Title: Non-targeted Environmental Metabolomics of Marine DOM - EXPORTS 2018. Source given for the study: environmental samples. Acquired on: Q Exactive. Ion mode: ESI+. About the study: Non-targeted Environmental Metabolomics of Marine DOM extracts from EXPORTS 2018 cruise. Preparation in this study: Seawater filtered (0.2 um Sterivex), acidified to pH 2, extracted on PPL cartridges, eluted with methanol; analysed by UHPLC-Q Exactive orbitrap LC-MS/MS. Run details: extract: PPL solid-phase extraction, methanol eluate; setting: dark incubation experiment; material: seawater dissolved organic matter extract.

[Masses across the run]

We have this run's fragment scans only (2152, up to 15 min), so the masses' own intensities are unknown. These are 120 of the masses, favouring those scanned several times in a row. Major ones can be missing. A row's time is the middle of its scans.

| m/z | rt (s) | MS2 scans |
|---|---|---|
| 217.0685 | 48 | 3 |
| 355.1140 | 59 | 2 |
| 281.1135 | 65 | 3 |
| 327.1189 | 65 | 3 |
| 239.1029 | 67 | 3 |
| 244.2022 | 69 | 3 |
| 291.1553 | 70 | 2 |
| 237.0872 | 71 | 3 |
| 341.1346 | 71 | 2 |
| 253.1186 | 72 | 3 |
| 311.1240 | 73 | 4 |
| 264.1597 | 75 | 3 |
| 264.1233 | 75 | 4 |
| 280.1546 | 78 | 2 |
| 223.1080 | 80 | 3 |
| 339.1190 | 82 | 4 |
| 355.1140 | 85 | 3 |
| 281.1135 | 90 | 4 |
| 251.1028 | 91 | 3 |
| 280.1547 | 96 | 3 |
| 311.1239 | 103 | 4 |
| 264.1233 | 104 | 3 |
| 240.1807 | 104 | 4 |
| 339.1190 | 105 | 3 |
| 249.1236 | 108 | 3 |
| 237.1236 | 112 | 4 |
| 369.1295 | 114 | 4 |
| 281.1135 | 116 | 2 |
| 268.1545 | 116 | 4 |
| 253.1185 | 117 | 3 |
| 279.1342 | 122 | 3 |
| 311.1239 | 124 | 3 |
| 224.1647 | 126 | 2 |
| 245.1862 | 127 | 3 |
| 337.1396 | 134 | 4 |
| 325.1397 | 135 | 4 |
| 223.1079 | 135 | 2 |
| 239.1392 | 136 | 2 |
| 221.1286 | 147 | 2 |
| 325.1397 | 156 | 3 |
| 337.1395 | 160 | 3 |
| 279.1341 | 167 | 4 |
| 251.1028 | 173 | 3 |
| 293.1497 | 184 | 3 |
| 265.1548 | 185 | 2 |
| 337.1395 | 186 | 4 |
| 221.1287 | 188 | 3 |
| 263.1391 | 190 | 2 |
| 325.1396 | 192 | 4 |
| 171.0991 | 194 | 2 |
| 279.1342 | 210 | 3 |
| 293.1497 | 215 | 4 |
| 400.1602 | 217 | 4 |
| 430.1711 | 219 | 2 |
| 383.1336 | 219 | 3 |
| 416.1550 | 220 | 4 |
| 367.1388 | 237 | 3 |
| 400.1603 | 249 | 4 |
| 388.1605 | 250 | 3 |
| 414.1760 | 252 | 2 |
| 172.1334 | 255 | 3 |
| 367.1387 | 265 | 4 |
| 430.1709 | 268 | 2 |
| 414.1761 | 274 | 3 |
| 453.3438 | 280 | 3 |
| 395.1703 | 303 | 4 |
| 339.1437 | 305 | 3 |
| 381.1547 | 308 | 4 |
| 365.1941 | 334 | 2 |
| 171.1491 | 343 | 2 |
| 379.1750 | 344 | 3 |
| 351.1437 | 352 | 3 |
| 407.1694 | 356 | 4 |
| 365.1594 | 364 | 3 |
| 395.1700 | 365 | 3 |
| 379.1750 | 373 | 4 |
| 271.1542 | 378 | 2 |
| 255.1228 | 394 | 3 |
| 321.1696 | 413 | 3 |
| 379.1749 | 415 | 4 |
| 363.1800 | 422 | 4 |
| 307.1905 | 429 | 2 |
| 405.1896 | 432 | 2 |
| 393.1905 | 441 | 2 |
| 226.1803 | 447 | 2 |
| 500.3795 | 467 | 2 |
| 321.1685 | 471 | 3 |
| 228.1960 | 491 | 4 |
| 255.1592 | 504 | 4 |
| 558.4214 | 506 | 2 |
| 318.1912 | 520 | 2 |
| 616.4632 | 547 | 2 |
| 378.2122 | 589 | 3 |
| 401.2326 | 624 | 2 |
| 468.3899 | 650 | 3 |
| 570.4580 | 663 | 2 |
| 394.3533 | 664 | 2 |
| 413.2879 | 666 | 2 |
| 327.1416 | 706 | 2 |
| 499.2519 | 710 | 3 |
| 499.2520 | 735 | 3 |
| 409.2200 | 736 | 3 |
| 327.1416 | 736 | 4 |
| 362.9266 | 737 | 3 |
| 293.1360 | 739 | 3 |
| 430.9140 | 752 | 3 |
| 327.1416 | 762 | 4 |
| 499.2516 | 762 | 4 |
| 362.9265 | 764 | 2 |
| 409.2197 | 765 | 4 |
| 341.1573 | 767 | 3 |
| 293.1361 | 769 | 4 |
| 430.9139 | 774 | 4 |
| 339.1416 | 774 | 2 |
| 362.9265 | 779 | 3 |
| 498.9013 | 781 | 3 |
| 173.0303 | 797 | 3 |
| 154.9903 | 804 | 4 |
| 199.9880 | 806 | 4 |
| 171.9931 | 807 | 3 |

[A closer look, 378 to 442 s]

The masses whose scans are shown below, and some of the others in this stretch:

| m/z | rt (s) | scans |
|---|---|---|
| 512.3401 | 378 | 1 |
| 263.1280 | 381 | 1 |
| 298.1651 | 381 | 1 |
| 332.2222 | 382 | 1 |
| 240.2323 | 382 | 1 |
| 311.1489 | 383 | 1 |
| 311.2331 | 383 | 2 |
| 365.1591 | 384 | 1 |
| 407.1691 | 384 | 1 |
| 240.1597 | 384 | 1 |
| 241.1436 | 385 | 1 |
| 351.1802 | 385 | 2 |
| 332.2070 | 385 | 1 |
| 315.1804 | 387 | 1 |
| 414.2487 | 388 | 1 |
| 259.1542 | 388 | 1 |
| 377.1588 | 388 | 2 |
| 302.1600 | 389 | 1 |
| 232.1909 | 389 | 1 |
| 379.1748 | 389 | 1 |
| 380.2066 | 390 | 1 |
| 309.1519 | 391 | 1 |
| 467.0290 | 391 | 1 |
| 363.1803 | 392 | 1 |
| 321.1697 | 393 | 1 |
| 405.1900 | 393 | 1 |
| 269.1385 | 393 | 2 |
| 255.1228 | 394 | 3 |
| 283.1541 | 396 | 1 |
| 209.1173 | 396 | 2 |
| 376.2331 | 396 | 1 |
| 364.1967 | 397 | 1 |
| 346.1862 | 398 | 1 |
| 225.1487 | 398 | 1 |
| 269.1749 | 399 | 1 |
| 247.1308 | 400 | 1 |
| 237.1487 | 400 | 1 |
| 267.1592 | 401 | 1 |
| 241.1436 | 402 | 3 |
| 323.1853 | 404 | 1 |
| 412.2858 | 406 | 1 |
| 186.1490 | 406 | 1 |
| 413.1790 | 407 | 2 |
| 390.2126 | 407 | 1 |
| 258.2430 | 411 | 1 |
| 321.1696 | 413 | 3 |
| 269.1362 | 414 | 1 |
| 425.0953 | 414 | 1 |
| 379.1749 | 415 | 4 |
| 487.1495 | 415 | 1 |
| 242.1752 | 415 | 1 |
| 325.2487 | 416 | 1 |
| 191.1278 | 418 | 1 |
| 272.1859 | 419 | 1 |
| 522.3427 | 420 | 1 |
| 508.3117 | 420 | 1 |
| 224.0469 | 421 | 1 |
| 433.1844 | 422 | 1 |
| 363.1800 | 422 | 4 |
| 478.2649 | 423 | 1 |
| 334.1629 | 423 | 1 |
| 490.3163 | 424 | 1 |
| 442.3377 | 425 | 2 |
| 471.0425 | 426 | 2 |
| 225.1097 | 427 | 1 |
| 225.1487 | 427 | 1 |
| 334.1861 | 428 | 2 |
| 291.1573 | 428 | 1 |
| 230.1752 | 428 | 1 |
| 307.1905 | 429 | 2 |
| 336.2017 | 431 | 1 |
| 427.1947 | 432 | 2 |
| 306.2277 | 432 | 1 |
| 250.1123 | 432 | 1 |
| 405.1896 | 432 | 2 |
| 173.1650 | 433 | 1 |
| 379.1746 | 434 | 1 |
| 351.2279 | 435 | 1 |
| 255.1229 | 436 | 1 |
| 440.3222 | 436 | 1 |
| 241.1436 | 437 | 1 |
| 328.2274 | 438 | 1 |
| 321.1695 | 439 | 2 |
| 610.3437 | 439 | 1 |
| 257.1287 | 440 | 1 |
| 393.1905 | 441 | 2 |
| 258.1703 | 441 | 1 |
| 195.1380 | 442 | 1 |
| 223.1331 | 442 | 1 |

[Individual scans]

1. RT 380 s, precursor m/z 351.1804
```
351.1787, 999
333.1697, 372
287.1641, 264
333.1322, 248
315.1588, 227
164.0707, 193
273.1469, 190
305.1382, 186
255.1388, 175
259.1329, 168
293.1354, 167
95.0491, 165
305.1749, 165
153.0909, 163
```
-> Likely formula C19H26O6 ([M+H]+, ion C19H27O6+). (p = 0.86).
Peak formulas, by exact mass:
- 95.0491 = C6H7O+
- 153.0909 = C9H13O2+
- 255.1388 = C17H19O2+
- 259.1329 = C16H19O3+ (loss of C3H8O3)
- 287.1641 = C18H23O3+ (loss of CH2O2 + H2O)
- 305.1382 = C17H21O5+ (loss of C2H6O)
- 305.1749 = C18H25O4+ (loss of CH2O2)
- 315.1588 = C19H23O4+ (loss of 2 H2O)
- 333.1697 = C19H25O5+ (loss of H2O)
- 351.1787 = precursor

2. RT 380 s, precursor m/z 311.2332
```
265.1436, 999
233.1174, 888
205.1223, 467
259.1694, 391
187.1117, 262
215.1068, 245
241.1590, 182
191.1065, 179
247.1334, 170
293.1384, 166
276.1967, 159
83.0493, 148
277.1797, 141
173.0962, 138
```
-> Tentative composition C17H31N2O3+. Some main peaks are unassigned, so the spectrum may be mixed.

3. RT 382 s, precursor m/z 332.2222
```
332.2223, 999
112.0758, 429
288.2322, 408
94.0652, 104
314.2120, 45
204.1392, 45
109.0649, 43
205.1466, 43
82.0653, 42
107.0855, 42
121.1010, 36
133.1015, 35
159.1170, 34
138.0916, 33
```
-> The ion is C20H30NO3+. (p = 1.00).
Peak formulas, by exact mass:
- 82.0653 = C5H8N+
- 94.0652 = C6H8N+
- 107.0855 = C8H11+
- 109.0649 = C7H9O+
- 112.0758 = C6H10NO+
- 121.1010 = C9H13+
- 133.1015 = C10H13+
- 138.0916 = C8H12NO+
- 159.1170 = C12H15+
- 204.1392 = C13H18NO+
- 205.1466 = C13H19NO+•
- 288.2322 = C19H30NO+ (loss of CO2)
- 314.2120 = C20H28NO2+ (loss of H2O)
- 332.2223 = precursor

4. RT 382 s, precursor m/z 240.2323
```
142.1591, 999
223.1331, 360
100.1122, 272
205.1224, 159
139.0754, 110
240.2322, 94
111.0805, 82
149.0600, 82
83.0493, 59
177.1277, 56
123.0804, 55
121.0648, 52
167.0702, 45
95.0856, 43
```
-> Likely formula C15H29NO ([M+H]+, ion C15H30NO+). (p = 0.79).
Peak formulas, by exact mass:
- 83.0493 = C5H7O+
- 95.0856 = C7H11+
- 100.1122 = C6H14N+
- 111.0805 = C7H11O+
- 123.0804 = C8H11O+
- 142.1591 = C9H20N+ (loss of C6H10O)
- 240.2322 = precursor

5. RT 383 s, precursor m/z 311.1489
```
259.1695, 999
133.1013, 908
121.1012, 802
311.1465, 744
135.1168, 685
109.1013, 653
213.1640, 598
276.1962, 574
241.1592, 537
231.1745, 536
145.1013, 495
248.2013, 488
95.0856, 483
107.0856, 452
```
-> Losses from the precursor: C6H8O6 to 135.1168. Fragments with one fitting formula: 145.1013 C11H13+, 135.1168 C10H15+, 133.1013 C10H13+, 121.1012 C9H13+, 109.1013 C8H13+, 107.0856 C8H11+, 95.0856 C7H11+. No formula scored well. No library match.

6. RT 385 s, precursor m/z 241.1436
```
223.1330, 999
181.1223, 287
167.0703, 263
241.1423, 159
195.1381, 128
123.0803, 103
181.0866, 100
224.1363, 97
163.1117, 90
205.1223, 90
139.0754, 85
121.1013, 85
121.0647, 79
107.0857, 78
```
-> The ion is C13H21O4+. (p = 1.00).
Peak formulas, by exact mass:
- 107.0857 = C8H11+
- 121.0647 = C8H9O+
- 121.1013 = C9H13+
- 123.0803 = C8H11O+
- 139.0754 = C8H11O2+
- 163.1117 = C11H15O+ (loss of C2H6O3)
- 167.0703 = C9H11O3+ (loss of C4H10O)
- 181.0866 = C10H13O3+ (loss of C3H8O)
- 181.1223 = C11H17O2+ (loss of C2H4O2)
- 195.1381 = C12H19O2+ (loss of CH2O2)
- 205.1223 = C13H17O2+ (loss of 2 H2O)
- 223.1330 = C13H19O3+ (loss of H2O)
- 241.1423 = precursor

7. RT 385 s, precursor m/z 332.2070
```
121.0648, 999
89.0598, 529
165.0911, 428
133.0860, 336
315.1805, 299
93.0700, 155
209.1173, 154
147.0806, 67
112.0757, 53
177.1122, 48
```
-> The ion is C16H30NO6+. (p = 1.00).
Peak formulas, by exact mass:
- 89.0598 = C4H9O2+
- 93.0700 = C7H9+
- 121.0648 = C8H9O+
- 133.0860 = C6H13O3+
- 147.0806 = C10H11O+
- 165.0911 = C10H13O2+
- 177.1122 = C8H17O4+
- 315.1805 = C16H27O6+ (loss of NH3)

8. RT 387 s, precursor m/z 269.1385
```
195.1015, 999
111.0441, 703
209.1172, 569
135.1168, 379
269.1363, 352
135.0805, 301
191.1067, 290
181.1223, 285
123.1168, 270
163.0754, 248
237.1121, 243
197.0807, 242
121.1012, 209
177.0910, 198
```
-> The ion is C14H21O5+. (p = 1.00).
Peak formulas, by exact mass:
- 111.0441 = C6H7O2+
- 121.1012 = C9H13+
- 123.1168 = C9H15+
- 135.0805 = C9H11O+
- 135.1168 = C10H15+
- 163.0754 = C10H11O2+
- 177.0910 = C11H13O2+ (loss of C3H8O3)
- 181.1223 = C11H17O2+ (loss of C3H4O3)
- 191.1067 = C12H15O2+ (loss of C2H6O3)
- 195.1015 = C11H15O3+ (loss of C3H6O2)
- 197.0807 = C10H13O4+ (loss of C4H8O)
- 209.1172 = C12H17O3+ (loss of C2H4O2)
- 237.1121 = C13H17O4+ (loss of CH4O)
- 269.1363 = precursor

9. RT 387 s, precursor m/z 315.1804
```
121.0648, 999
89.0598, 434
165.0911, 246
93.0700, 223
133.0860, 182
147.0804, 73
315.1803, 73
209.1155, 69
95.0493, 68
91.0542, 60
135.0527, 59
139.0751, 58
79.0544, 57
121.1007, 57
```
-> Tentatively 2-[2-[2-[2-(2-phenoxyethoxy)ethoxy]ethoxy]ethoxy]ethanol, OCCOCCOCCOCCOCCOc1ccccc1 (C16H26O6, [M+H]+). (p = 0.60).
Candidates for C16H26O6 [M+H]+, with the chance of each:
- 2-[2-[2-[2-(2-phenoxyethoxy)ethoxy]ethoxy]ethoxy]ethanol, OCCOCCOCCOCCOCCOc1ccccc1 60%
- other 40%
Peak formulas, by exact mass:
- 79.0544 = C6H7+
- 89.0598 = C4H9O2+
- 91.0542 = C7H7+
- 93.0700 = C7H9+
- 95.0493 = C6H7O+
- 121.0648 = C8H9O+
- 121.1007 = C9H13+
- 133.0860 = C6H13O3+
- 139.0751 = C8H11O2+
- 147.0804 = C10H11O+
- 165.0911 = C10H13O2+
- 315.1803 = precursor

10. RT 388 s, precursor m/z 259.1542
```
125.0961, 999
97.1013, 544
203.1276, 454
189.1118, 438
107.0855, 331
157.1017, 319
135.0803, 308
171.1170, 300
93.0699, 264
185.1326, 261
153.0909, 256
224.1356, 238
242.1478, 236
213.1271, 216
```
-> The ion is C13H23O5+. (p = 1.00).
Peak formulas, by exact mass:
- 93.0699 = C7H9+
- 97.1013 = C7H13+
- 107.0855 = C8H11+
- 125.0961 = C8H13O+
- 135.0803 = C9H11O+
- 153.0909 = C9H13O2+
- 157.1017 = C12H13+
- 189.1118 = C9H17O4+ (loss of C4H6O)
- 203.1276 = C10H19O4+ (loss of C3H4O)

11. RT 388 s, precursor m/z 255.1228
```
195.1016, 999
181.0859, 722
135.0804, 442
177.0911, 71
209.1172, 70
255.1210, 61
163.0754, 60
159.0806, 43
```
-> Likely formula C13H18O5 ([M+H]+, ion C13H19O5+). (p = 0.93).
Peak formulas, by exact mass:
- 135.0804 = C9H11O+
- 159.0806 = C11H11O+
- 163.0754 = C10H11O2+ (loss of C3H8O3)
- 177.0911 = C11H13O2+ (loss of C2H6O3)
- 181.0859 = C10H13O3+ (loss of C3H6O2)
- 195.1016 = C11H15O3+ (loss of C2H4O2)
- 209.1172 = C12H17O3+ (loss of CH2O2)
- 255.1210 = precursor

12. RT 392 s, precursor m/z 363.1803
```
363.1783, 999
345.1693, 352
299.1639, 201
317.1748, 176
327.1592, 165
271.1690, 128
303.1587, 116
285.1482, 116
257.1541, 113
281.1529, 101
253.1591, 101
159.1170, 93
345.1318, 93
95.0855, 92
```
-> The ion is C20H27O6+. (p = 1.00).
Peak formulas, by exact mass:
- 95.0855 = C7H11+
- 159.1170 = C12H15+
- 253.1591 = C18H21O+
- 257.1541 = C17H21O2+
- 271.1690 = C18H23O2+ (loss of C2H4O4)
- 281.1529 = C19H21O2+
- 285.1482 = C18H21O3+ (loss of C2H6O3)
- 299.1639 = C19H23O3+ (loss of CH2O2 + H2O)
- 303.1587 = C18H23O4+ (loss of C2H4O2)
- 317.1748 = C19H25O4+ (loss of CH2O2)
- 327.1592 = C20H23O4+ (loss of 2 H2O)
- 345.1693 = C20H25O5+ (loss of H2O)
- 363.1783 = precursor

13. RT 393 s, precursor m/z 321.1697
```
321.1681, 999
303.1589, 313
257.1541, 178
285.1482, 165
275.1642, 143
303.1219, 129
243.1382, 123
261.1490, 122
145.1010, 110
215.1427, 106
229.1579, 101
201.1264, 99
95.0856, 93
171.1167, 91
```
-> The ion is C18H25O5+. (p = 1.00).
Peak formulas, by exact mass:
- 95.0856 = C7H11+
- 145.1010 = C11H13+
- 171.1167 = C13H15+
- 215.1427 = C15H19O+
- 229.1579 = C16H21O+ (loss of C2H4O4)
- 243.1382 = C16H19O2+ (loss of C2H6O3)
- 257.1541 = C17H21O2+ (loss of CH2O2 + H2O)
- 261.1490 = C16H21O3+ (loss of C2H4O2)
- 275.1642 = C17H23O3+ (loss of CH2O2)
- 285.1482 = C18H21O3+ (loss of 2 H2O)
- 303.1589 = C18H23O4+ (loss of H2O)
- 321.1681 = precursor

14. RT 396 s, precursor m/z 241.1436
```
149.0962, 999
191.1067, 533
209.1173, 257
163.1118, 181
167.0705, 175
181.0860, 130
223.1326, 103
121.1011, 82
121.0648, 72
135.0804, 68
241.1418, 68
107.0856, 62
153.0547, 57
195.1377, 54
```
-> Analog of Methyl jasmonate (CCC=CCC1C(=O)CCC1CC(=O)OC); mass difference +15.9949, +O. (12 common, 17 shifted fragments) That gives C13H20O4 ([M+H]+). Treat the relationship as a lead only.
Peak formulas, by exact mass:
- 107.0856 = C8H11+
- 121.0648 = C8H9O+
- 121.1011 = C9H13+
- 135.0804 = C9H11O+
- 149.0962 = C10H13O+ (loss of C3H8O3)
- 153.0547 = C8H9O3+ (loss of C5H12O)
- 163.1118 = C11H15O+ (loss of C2H6O3)
- 167.0705 = C9H11O3+ (loss of C4H10O)
- 181.0860 = C10H13O3+ (loss of C3H8O)
- 191.1067 = C12H15O2+
- 209.1173 = C12H17O3+ (loss of CH4O)
- 223.1326 = C13H19O3+ (loss of H2O)
- 241.1418 = precursor

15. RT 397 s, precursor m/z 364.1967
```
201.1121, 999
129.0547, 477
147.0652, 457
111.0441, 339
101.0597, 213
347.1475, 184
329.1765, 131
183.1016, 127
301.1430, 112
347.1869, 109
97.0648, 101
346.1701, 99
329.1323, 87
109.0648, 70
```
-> Likely formula C16H26O8 ([M+NH4]+, ion C16H30NO8+). (p = 0.97).
Candidates for C16H26O8 [M+NH4]+, with the chance of each:
- 6-[4-(5-carboxypentanoyloxy)butoxy]-6-oxohexanoic acid, O=C(O)CCCCC(=O)OCCCCOC(=O)CCCCC(=O)O 37%
- 6-[3-(5-carboxypentanoyloxy)butoxy]-6-oxohexanoic acid, CC(CCOC(=O)CCCCC(=O)O)OC(=O)CCCCC(=O)O 10%
- other 53%
Peak formulas, by exact mass:
- 97.0648 = C6H9O+
- 101.0597 = C5H9O2+
- 109.0648 = C7H9O+
- 111.0441 = C6H7O2+
- 129.0547 = C6H9O3+
- 147.0652 = C6H11O4+
- 183.1016 = C10H15O3+
- 201.1121 = C10H17O4+

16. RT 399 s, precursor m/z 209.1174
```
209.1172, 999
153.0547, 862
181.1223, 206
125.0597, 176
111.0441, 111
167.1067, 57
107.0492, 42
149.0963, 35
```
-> The ion is C12H17O3+. (p = 0.99).
Peak formulas, by exact mass:
- 107.0492 = C7H7O+
- 111.0441 = C6H7O2+ (loss of C6H10O)
- 125.0597 = C7H9O2+ (loss of C5H8O)
- 149.0963 = C10H13O+ (loss of C2H4O2)
- 153.0547 = C8H9O3+ (loss of C4H8)
- 167.1067 = C10H15O2+ (loss of C2H2O)
- 181.1223 = C11H17O2+ (loss of CO)
- 209.1172 = precursor

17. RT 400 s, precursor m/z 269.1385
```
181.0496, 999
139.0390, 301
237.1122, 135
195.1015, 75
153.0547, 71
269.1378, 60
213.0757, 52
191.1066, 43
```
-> The ion is C14H21O5+. (p = 1.00).
Peak formulas, by exact mass:
- 139.0390 = C7H7O3+
- 153.0547 = C8H9O3+
- 181.0496 = C9H9O4+ (loss of C5H12O)
- 191.1066 = C12H15O2+ (loss of C2H6O3)
- 195.1015 = C11H15O3+ (loss of C3H6O2)
- 213.0757 = C10H13O5+ (loss of C4H8)
- 237.1122 = C13H17O4+ (loss of CH4O)
- 269.1378 = precursor

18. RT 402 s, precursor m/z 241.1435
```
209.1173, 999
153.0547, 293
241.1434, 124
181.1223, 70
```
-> Likely formula C13H20O4 ([M+H]+, ion C13H21O4+). (p = 0.98).
Peak formulas, by exact mass:
- 153.0547 = C8H9O3+ (loss of C5H12O)
- 181.1223 = C11H17O2+ (loss of C2H4O2)
- 209.1173 = C12H17O3+ (loss of CH4O)
- 241.1434 = precursor

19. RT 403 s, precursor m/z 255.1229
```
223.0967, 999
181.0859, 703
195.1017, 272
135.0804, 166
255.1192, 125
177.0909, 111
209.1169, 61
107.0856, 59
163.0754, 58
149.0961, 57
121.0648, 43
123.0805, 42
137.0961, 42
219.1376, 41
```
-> Likely formula C13H18O5 ([M+H]+, ion C13H19O5+). (p = 0.87).
Peak formulas, by exact mass:
- 107.0856 = C8H11+
- 121.0648 = C8H9O+
- 123.0805 = C8H11O+
- 135.0804 = C9H11O+
- 137.0961 = C9H13O+
- 149.0961 = C10H13O+
- 163.0754 = C10H11O2+ (loss of C3H8O3)
- 177.0909 = C11H13O2+ (loss of C2H6O3)
- 181.0859 = C10H13O3+ (loss of C3H6O2)
- 195.1017 = C11H15O3+ (loss of C2H4O2)
- 209.1169 = C12H17O3+ (loss of CH2O2)
- 223.0967 = C12H15O4+ (loss of CH4O)

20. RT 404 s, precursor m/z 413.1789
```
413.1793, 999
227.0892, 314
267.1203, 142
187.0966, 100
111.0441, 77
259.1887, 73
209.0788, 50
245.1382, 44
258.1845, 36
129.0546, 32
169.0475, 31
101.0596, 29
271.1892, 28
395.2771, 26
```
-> Likely formula C18H30O9 ([M+Na]+, ion C18H30NaO9+). (p = 0.92).
Peak formulas, by exact mass:
- 101.0596 = C5H9O2+
- 111.0441 = C6H7O2+
- 129.0546 = C6H9O3+
- 169.0475 = C6H10NaO4+
- 187.0966 = C9H15O4+
- 209.0788 = C9H14NaO4+
- 227.0892 = C9H16NaO5+
- 245.1382 = C12H21O5+
- 267.1203 = C12H20NaO5+
- 413.1793 = precursor

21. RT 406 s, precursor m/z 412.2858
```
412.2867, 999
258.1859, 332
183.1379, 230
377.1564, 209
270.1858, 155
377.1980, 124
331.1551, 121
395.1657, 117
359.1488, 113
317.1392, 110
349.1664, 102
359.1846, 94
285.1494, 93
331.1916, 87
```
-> The ion is C26H38NO3+. (p = 0.97).
Peak formulas, by exact mass:
- 183.1379 = C11H19O2+
- 258.1859 = C17H24NO+
- 270.1858 = C18H24NO+
- 285.1494 = C18H21O3+
- 412.2867 = precursor

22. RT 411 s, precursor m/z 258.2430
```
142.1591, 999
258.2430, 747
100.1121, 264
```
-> Likely formula C15H31NO2 ([M+H]+, ion C15H32NO2+). (p = 0.93).
Peak formulas, by exact mass:
- 100.1121 = C6H14N+
- 142.1591 = C9H20N+
- 258.2430 = precursor

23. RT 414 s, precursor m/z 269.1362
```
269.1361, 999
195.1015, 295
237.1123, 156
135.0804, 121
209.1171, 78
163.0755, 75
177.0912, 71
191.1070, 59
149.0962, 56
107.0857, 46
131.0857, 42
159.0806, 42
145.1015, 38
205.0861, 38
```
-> The ion is C12H22NaO5+. This ion alone may not settle the call. (p = 0.95).
Peak formulas, by exact mass:
- 107.0857 = C8H11+
- 131.0857 = C10H11+
- 135.0804 = C9H11O+
- 145.1015 = C11H13+
- 149.0962 = C10H13O+
- 159.0806 = C11H11O+
- 163.0755 = C10H11O2+
- 177.0912 = C11H13O2+
- 191.1070 = C12H15O2+
- 195.1015 = C11H15O3+
- 209.1171 = C12H17O3+
- 269.1361 = precursor

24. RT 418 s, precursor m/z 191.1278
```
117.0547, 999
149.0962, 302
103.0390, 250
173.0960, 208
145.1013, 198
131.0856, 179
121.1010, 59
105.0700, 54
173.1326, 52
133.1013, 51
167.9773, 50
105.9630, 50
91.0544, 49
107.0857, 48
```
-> Tentative composition C9H19O4+. This spectrum alone may not be enough to confirm it. (p = 0.84).
Peak formulas, by exact mass:
- 91.0544 = C7H7+
- 103.0390 = C4H7O3+ (loss of C5H12O)
- 105.0700 = C8H9+
- 107.0857 = C8H11+
- 117.0547 = C5H9O3+ (loss of C4H10O)

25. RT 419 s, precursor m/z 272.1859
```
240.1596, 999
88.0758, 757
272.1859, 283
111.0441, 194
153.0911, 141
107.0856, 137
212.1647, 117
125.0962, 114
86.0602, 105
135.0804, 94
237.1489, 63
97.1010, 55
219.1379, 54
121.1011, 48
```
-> The ion is C14H26NO4+. (p = 1.00). Likely class: Fatty Acyls.
Peak formulas, by exact mass:
- 86.0602 = C4H8NO+
- 88.0758 = C4H10NO+
- 97.1010 = C7H13+
- 107.0856 = C8H11+
- 111.0441 = C6H7O2+
- 121.1011 = C9H13+
- 125.0962 = C8H13O+
- 135.0804 = C9H11O+
- 153.0911 = C9H13O2+
- 212.1647 = C12H22NO2+ (loss of C2H4O2)
- 219.1379 = C14H19O2+ (loss of 2 H2O + NH3)
- 237.1489 = C14H21O3+ (loss of H2O + NH3)
- 240.1596 = C13H22NO3+ (loss of CH4O)
- 272.1859 = precursor

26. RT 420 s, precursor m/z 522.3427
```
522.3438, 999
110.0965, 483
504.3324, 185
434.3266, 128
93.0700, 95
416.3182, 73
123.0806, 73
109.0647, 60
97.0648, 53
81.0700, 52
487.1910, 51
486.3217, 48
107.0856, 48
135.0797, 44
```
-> The ion is C29H48NO7+. (p = 0.99).
Peak formulas, by exact mass:
- 81.0700 = C6H9+
- 93.0700 = C7H9+
- 97.0648 = C6H9O+
- 107.0856 = C8H11+
- 109.0647 = C7H9O+
- 110.0965 = C7H12N+
- 123.0806 = C8H11O+
- 135.0797 = C9H11O+
- 434.3266 = C26H44NO4+ (loss of C3H4O3)
- 486.3217 = C29H44NO5+ (loss of 2 H2O)
- 504.3324 = C29H46NO6+ (loss of H2O)
- 522.3438 = precursor

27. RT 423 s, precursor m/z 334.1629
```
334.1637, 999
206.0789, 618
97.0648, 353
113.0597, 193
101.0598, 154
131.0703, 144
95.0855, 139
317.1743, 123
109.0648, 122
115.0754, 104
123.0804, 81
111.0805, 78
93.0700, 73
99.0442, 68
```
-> The ion is C16H25NNaO5+. This ion alone may not settle the call. (p = 0.94).
Peak formulas, by exact mass:
- 93.0700 = C7H9+
- 95.0855 = C7H11+
- 97.0648 = C6H9O+
- 99.0442 = C5H7O2+
- 101.0598 = C5H9O2+
- 109.0648 = C7H9O+
- 111.0805 = C7H11O+
- 113.0597 = C6H9O2+
- 115.0754 = C6H11O2+
- 123.0804 = C8H11O+
- 131.0703 = C6H11O3+
- 206.0789 = C9H13NNaO3+
- 334.1637 = precursor

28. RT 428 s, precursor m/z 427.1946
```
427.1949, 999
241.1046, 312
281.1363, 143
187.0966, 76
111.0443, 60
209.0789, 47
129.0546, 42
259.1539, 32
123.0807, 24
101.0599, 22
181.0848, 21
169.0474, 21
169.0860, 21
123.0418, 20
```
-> Tentative composition C19H32NaO9+. This spectrum alone may not be enough to confirm it. (p = 0.58).
Peak formulas, by exact mass:
- 101.0599 = C5H9O2+
- 111.0443 = C6H7O2+
- 123.0418 = C5H8NaO2+
- 123.0807 = C8H11O+
- 129.0546 = C6H9O3+
- 169.0474 = C6H10NaO4+
- 169.0860 = C9H13O3+
- 187.0966 = C9H15O4+
- 209.0789 = C9H14NaO4+
- 241.1046 = C10H18NaO5+
- 259.1539 = C13H23O5+
- 281.1363 = C13H22NaO5+
- 427.1949 = precursor

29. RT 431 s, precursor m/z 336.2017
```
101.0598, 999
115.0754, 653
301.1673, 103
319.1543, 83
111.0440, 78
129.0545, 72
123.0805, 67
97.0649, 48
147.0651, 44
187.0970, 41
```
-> Likely formula C15H26O7 ([M+NH4]+, ion C15H30NO7+). (p = 0.95).
Peak formulas, by exact mass:
- 97.0649 = C6H9O+
- 101.0598 = C5H9O2+
- 111.0440 = C6H7O2+
- 115.0754 = C6H11O2+
- 123.0805 = C8H11O+
- 129.0545 = C6H9O3+
- 147.0651 = C6H11O4+
- 187.0970 = C9H15O4+

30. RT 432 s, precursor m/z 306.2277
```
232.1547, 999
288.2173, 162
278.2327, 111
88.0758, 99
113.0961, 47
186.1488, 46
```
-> Likely formula C15H31NO5 ([M+H]+, ion C15H32NO5+). (p = 0.96). Likely class: Organooxygen compounds.
Candidates for C15H31NO5 [M+H]+, with the chance of each:
- CCCCOCC(O)CN(C=O)CC(O)COCCCC (in silico) 16%
- other 84%
Peak formulas, by exact mass:
- 88.0758 = C4H10NO+
- 113.0961 = C7H13O+
- 186.1488 = C10H20NO2+
- 232.1547 = C11H22NO4+ (loss of C4H10O)
- 278.2327 = C14H32NO4+ (loss of CO)
- 288.2173 = C15H30NO4+ (loss of H2O)

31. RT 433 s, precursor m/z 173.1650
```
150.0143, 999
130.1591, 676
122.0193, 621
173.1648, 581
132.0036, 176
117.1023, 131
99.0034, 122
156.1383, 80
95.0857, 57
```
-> The ion is C9H21N2O+. Some main peaks are unassigned, so the spectrum may be mixed.

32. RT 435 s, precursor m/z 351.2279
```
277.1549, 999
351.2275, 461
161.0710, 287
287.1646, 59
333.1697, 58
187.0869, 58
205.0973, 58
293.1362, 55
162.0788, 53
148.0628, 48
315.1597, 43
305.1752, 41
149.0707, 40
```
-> Tentative composition C19H31N2O4+. (p = 0.80).
Peak formulas, by exact mass:
- 149.0707 = C8H9N2O+
- 161.0710 = C9H9N2O+
- 187.0869 = C11H11N2O+
- 205.0973 = C11H13N2O2+
- 277.1549 = C15H21N2O3+ (loss of C4H10O)
- 287.1646 = C18H23O3+
- 305.1752 = C18H25O4+ (loss of CH6N2)
- 351.2275 = precursor

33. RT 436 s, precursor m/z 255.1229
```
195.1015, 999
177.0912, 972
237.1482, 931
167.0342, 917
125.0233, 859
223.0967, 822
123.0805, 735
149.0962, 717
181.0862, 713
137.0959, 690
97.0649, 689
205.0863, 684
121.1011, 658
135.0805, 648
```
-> Losses from the precursor: CH4O to 223.0967, C2H4O2 to 195.1015, C5H8O4 to 123.0805. Fragments with one fitting formula: 149.0962 C10H13O+, 137.0959 C9H13O+, 135.0805 C9H11O+, 125.0233 C6H5O3+, 123.0805 C8H11O+, 121.1011 C9H13+, 97.0649 C6H9O+. No formula scored well. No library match.

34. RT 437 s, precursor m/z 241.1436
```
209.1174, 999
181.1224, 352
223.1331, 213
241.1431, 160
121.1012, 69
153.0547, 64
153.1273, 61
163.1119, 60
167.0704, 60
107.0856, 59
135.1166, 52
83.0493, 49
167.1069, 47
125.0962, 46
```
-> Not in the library, but it fragments like Methyl jasmonate (CCC=CCC1C(=O)CCC1CC(=O)OC) offset by +15.9949 = +O. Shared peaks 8, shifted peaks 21. That gives C13H20O4 ([M+H]+). The scaffold is a hypothesis.
Peak formulas, by exact mass:
- 83.0493 = C5H7O+
- 107.0856 = C8H11+
- 121.1012 = C9H13+
- 125.0962 = C8H13O+
- 153.0547 = C8H9O3+ (loss of C5H12O)
- 163.1119 = C11H15O+ (loss of C2H6O3)
- 167.0704 = C9H11O3+ (loss of C4H10O)
- 167.1069 = C10H15O2+ (loss of C3H6O2)
- 181.1224 = C11H17O2+ (loss of C2H4O2)
- 209.1174 = C12H17O3+ (loss of CH4O)
- 223.1331 = C13H19O3+ (loss of H2O)
- 241.1431 = precursor

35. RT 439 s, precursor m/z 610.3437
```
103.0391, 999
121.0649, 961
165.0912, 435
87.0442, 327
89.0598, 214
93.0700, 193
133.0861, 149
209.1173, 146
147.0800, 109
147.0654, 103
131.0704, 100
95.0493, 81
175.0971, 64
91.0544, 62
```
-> Likely O=C(O)COCCOCCOCCOCCOCCOCCOCCOCCOCCOCCOc1ccccc1 (C28H48O13, [M+NH4]+). (p = 0.71). Likely class: Phenol ethers.
Candidates for C28H48O13 [M+NH4]+, with the chance of each:
- O=C(O)COCCOCCOCCOCCOCCOCCOCCOCCOCCOCCOc1ccccc1 71%
- other 29%
Peak formulas, by exact mass:
- 87.0442 = C4H7O2+
- 89.0598 = C4H9O2+
- 91.0544 = C7H7+
- 93.0700 = C7H9+
- 95.0493 = C6H7O+ (*Oc1ccccc1)
- 103.0391 = C4H7O3+ (*CCOCC(=O)O)
- 121.0649 = C8H9O+ (*CCOc1ccccc1)
- 131.0704 = C6H11O3+
- 133.0861 = C6H13O3+
- 147.0654 = C6H11O4+ (*CCOCCOCC(=O)O)
- 147.0800 = C10H11O+
- 165.0912 = C10H13O2+ (*CCOCCOc1ccccc1)
- 175.0971 = C8H15O4+
- 209.1173 = C12H17O3+ (*CCOCCOCCOc1ccccc1)

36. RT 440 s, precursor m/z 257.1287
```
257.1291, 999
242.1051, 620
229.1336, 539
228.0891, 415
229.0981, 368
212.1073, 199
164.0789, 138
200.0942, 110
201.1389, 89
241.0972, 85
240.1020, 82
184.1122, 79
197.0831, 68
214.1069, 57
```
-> The ion is C15H17N2O2+. (p = 1.00).
Peak formulas, by exact mass:
- 184.1122 = C13H14N+ (loss of C2H3NO2)
- 197.0831 = C13H11NO+•
- 200.0942 = C12H12N2O+•
- 201.1389 = C13H17N2+ (loss of C2O2)
- 212.1073 = C14H14NO+ (loss of CH3NO)
- 228.0891 = C13H12N2O2+•
- 229.0981 = C13H13N2O2+ (loss of C2H4)
- 229.1336 = C14H17N2O+ (loss of CO)
- 240.1020 = C15H14NO2+ (loss of NH3)
- 241.0972 = C14H13N2O2+ (loss of CH4)
- 242.1051 = C14H14N2O2+•
- 257.1291 = precursor

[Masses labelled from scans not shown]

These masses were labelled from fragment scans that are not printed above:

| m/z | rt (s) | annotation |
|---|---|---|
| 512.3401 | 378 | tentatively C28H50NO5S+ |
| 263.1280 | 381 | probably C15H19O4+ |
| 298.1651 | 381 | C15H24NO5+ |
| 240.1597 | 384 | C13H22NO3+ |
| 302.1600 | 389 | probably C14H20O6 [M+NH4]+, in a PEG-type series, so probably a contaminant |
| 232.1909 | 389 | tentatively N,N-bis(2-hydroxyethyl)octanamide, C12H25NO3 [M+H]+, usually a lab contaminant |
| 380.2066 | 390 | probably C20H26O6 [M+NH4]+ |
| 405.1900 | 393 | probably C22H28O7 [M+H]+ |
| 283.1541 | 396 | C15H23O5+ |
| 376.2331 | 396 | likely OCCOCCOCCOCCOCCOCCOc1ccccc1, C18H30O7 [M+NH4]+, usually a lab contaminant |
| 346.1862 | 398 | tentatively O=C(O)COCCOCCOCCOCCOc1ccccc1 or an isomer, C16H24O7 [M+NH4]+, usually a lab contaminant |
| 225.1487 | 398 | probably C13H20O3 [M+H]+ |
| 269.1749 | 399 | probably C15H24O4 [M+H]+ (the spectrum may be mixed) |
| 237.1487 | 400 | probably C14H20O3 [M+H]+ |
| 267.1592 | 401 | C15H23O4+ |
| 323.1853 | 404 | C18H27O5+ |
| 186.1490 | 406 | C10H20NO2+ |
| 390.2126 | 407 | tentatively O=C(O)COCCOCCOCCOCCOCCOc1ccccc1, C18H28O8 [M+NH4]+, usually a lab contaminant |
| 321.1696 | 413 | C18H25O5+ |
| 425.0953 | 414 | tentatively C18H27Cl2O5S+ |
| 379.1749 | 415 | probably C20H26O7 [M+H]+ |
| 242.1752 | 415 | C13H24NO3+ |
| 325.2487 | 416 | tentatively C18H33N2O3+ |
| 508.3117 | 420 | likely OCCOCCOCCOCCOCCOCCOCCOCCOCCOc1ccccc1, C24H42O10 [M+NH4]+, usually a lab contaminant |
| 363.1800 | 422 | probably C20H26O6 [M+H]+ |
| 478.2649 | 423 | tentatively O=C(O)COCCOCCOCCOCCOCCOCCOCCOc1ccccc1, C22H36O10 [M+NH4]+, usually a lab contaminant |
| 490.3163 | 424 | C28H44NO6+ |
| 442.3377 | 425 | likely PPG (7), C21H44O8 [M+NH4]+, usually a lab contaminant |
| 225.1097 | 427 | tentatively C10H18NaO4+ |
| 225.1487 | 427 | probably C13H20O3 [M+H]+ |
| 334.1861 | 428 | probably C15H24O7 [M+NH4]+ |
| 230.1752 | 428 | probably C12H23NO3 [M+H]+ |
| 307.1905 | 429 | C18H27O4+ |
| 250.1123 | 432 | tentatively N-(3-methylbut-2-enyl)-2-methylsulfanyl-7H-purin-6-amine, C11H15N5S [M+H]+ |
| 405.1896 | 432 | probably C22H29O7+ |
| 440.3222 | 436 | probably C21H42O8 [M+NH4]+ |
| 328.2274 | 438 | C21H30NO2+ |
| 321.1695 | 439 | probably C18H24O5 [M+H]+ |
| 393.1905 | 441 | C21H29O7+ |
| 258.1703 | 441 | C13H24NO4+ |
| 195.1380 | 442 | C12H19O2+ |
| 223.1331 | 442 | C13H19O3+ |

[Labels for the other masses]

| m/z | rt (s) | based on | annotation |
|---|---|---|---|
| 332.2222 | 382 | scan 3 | C20H30NO3+ |
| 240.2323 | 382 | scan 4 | probably C15H29NO [M+H]+ |
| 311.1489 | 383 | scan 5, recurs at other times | no label (perhaps background, or a peak's tail) |
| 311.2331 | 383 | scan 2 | tentatively C17H31N2O3+ (the spectrum may be mixed) |
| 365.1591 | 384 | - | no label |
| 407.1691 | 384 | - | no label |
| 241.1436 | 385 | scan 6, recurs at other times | C13H21O4+ (perhaps background, or a peak's tail) |
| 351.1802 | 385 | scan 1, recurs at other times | probably C19H26O6 [M+H]+ (perhaps background, or a peak's tail) |
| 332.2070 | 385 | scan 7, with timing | probably [M+NH4]+ of the molecule that gives 315.1804 (C16H26O6), usually a lab contaminant |
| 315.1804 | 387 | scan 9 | tentatively 2-[2-[2-[2-(2-phenoxyethoxy)ethoxy]ethoxy]ethoxy]ethanol, C16H26O6 [M+H]+, usually a lab contaminant |
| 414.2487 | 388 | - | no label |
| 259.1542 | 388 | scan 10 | C13H23O5+ |
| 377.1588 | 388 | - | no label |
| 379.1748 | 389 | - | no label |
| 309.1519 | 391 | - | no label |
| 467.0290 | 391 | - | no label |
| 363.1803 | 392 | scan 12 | C20H27O6+ |
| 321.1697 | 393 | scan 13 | C18H25O5+ |
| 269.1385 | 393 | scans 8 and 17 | C14H21O5+ |
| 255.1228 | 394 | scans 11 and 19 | probably C13H18O5 [M+H]+ |
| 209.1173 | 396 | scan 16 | C12H17O3+ |
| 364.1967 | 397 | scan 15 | probably C16H26O8 [M+NH4]+ |
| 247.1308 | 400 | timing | probably [M+Na]+ of the molecule that gives 225.1487 (C13H20O3) |
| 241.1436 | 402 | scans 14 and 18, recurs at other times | probably C13H20O4 [M+H]+ (perhaps background, or a peak's tail) |
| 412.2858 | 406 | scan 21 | C26H38NO3+ |
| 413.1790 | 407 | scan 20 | probably C18H30O9 [M+Na]+ |
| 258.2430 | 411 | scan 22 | probably C15H31NO2 [M+H]+ |
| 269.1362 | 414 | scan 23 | probably C12H22NaO5+ |
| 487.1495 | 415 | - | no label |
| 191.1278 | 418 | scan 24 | tentatively C9H19O4+ |
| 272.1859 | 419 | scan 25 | C14H26NO4+ |
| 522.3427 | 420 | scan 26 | C29H48NO7+ |
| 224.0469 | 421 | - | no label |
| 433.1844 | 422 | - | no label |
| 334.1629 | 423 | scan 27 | probably C16H25NNaO5+ |
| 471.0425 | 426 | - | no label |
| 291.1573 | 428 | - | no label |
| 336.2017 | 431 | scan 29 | probably C15H26O7 [M+NH4]+ |
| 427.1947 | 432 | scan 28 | tentatively C19H32NaO9+ |
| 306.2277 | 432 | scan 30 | probably C15H31NO5 [M+H]+ |
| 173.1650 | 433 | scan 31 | probably C9H21N2O+ (the spectrum may be mixed) |
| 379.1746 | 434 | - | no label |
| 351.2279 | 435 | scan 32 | tentatively C19H31N2O4+ |
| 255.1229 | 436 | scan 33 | no label |
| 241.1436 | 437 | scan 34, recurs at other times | probably C13H20O4 [M+H]+ (perhaps background, or a peak's tail) |
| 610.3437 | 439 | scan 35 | likely O=C(O)COCCOCCOCCOCCOCCOCCOCCOCCOCCOCCOc1ccccc1, C28H48O13 [M+NH4]+, usually a lab contaminant |
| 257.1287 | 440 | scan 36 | C15H17N2O2+ |

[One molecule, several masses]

- At 387 s, 2 masses probably come from one molecule, tentatively 2-[2-[2-[2-(2-phenoxyethoxy)ethoxy]ethoxy]ethoxy]ethanol (C16H26O6), usually a lab contaminant: 315.1804 [M+H]+ and 332.2070 [M+NH4]+.
- At 398 s, 2 masses probably come from one molecule, C13H20O3: 225.1487 [M+H]+ and 247.1308 [M+Na]+.